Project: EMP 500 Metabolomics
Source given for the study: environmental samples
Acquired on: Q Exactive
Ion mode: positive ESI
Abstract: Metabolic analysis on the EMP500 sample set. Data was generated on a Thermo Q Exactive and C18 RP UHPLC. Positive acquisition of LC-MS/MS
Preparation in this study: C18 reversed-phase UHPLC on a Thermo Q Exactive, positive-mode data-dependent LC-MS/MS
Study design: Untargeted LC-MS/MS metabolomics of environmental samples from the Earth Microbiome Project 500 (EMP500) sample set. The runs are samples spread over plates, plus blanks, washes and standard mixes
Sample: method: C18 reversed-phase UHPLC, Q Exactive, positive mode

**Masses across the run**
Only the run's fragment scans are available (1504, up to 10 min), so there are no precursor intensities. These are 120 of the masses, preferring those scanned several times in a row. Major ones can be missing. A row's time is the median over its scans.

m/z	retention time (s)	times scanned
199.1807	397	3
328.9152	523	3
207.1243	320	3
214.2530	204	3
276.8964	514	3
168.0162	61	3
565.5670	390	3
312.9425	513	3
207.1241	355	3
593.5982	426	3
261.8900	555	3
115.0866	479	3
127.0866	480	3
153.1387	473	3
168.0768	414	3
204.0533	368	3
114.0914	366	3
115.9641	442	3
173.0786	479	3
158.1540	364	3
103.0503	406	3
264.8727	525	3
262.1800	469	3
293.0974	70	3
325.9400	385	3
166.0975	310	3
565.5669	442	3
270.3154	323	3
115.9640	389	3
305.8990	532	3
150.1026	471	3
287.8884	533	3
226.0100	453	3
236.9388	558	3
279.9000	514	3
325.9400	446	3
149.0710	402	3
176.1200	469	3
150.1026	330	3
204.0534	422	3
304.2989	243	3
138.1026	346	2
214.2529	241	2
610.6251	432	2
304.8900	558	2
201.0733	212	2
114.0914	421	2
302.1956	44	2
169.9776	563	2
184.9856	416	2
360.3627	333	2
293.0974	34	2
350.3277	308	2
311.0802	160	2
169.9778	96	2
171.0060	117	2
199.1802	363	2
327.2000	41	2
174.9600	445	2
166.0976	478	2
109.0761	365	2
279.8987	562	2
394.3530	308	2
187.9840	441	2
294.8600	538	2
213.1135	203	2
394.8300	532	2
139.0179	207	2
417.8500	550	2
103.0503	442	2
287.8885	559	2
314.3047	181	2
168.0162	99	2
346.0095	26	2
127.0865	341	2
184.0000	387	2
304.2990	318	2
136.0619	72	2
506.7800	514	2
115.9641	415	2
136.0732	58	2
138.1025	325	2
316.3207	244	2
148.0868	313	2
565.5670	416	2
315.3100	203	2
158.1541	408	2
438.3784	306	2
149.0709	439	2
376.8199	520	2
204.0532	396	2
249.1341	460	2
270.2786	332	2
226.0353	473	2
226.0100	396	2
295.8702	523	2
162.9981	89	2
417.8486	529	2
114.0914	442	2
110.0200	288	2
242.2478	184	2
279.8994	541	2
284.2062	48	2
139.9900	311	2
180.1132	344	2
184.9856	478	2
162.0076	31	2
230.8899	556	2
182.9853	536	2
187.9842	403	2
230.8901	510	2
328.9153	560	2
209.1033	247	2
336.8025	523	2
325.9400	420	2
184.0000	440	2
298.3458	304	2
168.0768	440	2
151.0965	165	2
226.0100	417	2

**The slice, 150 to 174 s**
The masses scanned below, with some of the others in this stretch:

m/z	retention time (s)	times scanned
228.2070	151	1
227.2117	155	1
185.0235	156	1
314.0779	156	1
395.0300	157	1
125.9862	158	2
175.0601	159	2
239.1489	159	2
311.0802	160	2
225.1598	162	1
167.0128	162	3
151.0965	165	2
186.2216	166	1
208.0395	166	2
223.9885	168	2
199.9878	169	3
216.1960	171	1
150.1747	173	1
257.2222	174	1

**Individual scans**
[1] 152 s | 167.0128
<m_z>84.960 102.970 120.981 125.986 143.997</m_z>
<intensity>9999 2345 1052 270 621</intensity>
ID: Reads as inorganic or metal-containing ion. Confidence 0.80.

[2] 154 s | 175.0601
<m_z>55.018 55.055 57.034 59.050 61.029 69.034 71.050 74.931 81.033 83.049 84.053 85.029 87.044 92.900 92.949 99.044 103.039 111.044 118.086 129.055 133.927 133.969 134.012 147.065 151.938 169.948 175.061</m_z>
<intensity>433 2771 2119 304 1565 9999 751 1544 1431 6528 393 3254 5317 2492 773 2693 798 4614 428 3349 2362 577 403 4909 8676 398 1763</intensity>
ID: Mass differences fit CO to 147.065, CH2O2 to 129.055, CH2O2 + H2O to 111.044. Fragments: 147.065 C6H11O4+, 87.044 C4H7O2+, 83.049 C5H7O+, 69.034 C4H5O+. Likely formula C7H10O5 ([M+H]+, ion C7H11O5+). Confidence 0.73.
Structure candidates, most likely first: O=COC1COC2C(O)COC12 as [M+H]+ 0.41; [2-(3,4-dihydroxyoxolan-2-yl)-2-hydroxyethyl] formate, O=COCC(O)C1OCC(O)C1O as [M+H-H2O]+ 0.06; 3,5,10,11-tetraoxatricyclo[6.2.1.02,6]undecan-7-ol, OC1C2COC(O2)C2OCOC12 as [M+H]+ 0.06; none of these 0.47

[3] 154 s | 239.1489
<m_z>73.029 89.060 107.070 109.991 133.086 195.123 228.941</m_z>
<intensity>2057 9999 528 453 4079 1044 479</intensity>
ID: Fragment formulas: 133.086 C6H13O3+, 89.060 C4H9O2+, 73.029 C3H5O2+. Likely pentaethylene glycol, OCCOCCOCCOCCOCCO (C10H22O6, [M+H]+). Confidence 0.87. Likely class: Organooxygen compounds.
Structure candidates for C10H22O6 [M+H]+, most likely first: pentaethylene glycol, OCCOCCOCCOCCOCCO 0.87; none of these 0.13

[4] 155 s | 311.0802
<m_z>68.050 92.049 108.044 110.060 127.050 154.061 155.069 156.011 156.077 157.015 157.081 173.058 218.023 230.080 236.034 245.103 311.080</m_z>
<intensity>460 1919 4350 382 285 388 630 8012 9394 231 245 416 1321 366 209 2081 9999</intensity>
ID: Peaks explained: 156.077 C6H10N3O2+, 156.011 C6H6NO2S+. [M+H]+, C12H14N4O4S, COc1cc(NS(=O)(=O)c2ccc(N)cc2)nc(OC)n1, Sulfadimethoxine [level 2] Alternative with the same formula: Sulfadoxine (COc1ncnc(NS(=O)(=O)c2ccc(N)cc2)c1OC).

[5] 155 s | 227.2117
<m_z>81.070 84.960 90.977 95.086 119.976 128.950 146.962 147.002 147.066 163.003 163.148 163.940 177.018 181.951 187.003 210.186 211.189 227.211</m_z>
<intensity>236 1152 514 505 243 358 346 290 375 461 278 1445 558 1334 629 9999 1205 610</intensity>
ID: Fragment formulas: 210.186 C13H24NO+, 95.086 C7H11+. Composition C13H27N2O+; not identified further. Confidence 0.95.

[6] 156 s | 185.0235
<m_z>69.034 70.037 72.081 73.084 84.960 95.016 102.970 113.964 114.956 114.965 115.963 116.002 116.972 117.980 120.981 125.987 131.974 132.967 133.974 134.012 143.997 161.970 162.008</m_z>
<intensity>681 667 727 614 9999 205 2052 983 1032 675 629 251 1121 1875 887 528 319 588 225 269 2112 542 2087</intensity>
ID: Likely calcium adduct ion: CaC5H9N2O3+. Confidence 0.93.

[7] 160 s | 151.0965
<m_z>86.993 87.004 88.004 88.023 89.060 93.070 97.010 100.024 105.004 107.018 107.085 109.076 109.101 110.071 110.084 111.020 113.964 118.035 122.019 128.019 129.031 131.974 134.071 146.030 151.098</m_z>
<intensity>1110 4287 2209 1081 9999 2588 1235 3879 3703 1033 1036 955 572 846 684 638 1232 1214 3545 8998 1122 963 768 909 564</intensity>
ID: [M+H]+ of C6H14O4; best candidate, uncertain: Triethylene glycol, OCCOCCOCCO. Much of the strong signal is not assigned to this ion.

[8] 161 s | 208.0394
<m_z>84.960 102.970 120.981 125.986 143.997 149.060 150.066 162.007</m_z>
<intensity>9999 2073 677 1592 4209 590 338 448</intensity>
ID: Likely calcium adduct ion: CaC7H10N3O2+. Confidence 0.80.

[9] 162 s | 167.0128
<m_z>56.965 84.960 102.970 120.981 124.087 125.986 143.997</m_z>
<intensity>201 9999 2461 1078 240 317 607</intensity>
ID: Reads as inorganic or metal-containing ion. Confidence 0.80.

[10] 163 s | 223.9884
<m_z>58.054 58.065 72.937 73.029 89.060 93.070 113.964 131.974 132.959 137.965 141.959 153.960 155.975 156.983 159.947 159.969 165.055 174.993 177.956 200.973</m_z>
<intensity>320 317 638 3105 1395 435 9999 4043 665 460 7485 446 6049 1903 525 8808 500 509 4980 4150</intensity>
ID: Reads as inorganic or metal-containing ion. Confidence 0.80.

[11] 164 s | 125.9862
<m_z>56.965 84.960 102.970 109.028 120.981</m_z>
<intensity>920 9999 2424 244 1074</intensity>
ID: Likely calcium adduct ion: CaC3H4NO2+. Confidence 0.65.

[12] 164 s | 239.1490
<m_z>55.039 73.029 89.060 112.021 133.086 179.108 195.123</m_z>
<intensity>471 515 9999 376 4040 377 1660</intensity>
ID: Fragments: 133.086 C6H13O3+, 89.060 C4H9O2+. Likely pentaethylene glycol, OCCOCCOCCOCCOCCO (C10H22O6, [M+H]+). Confidence 0.89.
Structure candidates for C10H22O6 [M+H]+, most likely first: pentaethylene glycol, OCCOCCOCCOCCOCCO 0.89; none of these 0.11

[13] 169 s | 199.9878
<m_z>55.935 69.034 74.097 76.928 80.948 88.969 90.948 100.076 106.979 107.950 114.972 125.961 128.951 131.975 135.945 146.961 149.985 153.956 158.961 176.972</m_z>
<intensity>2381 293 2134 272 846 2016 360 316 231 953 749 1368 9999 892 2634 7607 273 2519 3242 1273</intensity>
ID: Reads as inorganic or metal-containing ion. Confidence 0.80.

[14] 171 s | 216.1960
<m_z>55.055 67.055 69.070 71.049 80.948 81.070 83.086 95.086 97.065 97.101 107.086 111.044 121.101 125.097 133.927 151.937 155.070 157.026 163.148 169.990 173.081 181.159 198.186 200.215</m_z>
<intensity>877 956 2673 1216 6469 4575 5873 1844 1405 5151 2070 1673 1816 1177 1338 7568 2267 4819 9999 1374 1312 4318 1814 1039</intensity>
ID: Fragment formulas: 181.159 C12H21O+, 163.148 C12H19+, 97.101 C7H13+, 83.086 C6H11+, 81.070 C6H9+, 69.070 C5H9+. Likely formula C12H22O2 ([M+NH4]+, ion C12H26NO2+). Confidence 0.93.

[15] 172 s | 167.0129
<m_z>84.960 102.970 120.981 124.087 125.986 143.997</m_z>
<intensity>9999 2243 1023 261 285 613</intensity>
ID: Reads as inorganic or metal-containing ion. Confidence 0.80.

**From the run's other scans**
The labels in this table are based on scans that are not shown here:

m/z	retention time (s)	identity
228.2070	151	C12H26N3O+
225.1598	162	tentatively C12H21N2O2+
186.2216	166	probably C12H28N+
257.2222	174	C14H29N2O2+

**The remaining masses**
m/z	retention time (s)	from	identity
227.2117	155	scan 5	C13H27N2O+
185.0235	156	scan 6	probably a calcium adduct ion
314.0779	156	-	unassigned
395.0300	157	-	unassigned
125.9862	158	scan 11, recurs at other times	probably a calcium adduct ion (perhaps background, or a peak's tail)
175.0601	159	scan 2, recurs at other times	probably C7H10O5 [M+H]+ (perhaps background, or a peak's tail)
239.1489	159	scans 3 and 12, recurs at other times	likely pentaethylene glycol, C10H22O6 [M+H]+, usually a lab contaminant (perhaps background, or a peak's tail)
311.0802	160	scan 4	putatively Sulfadimethoxine or an isomer, C12H14N4O4S [M+H]+, often an added standard
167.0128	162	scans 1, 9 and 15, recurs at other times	probably an inorganic or metal-containing ion (perhaps background, or a peak's tail)
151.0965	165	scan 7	tentatively Triethylene glycol, C6H14O4 [M+H]+ (the spectrum may be mixed), usually a lab contaminant
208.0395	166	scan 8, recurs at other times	probably a calcium adduct ion (perhaps background, or a peak's tail)
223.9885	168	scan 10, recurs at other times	probably an inorganic or metal-containing ion (perhaps background, or a peak's tail)
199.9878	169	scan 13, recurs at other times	probably an inorganic or metal-containing ion (perhaps background, or a peak's tail)
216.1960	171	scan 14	probably C12H22O2 [M+NH4]+
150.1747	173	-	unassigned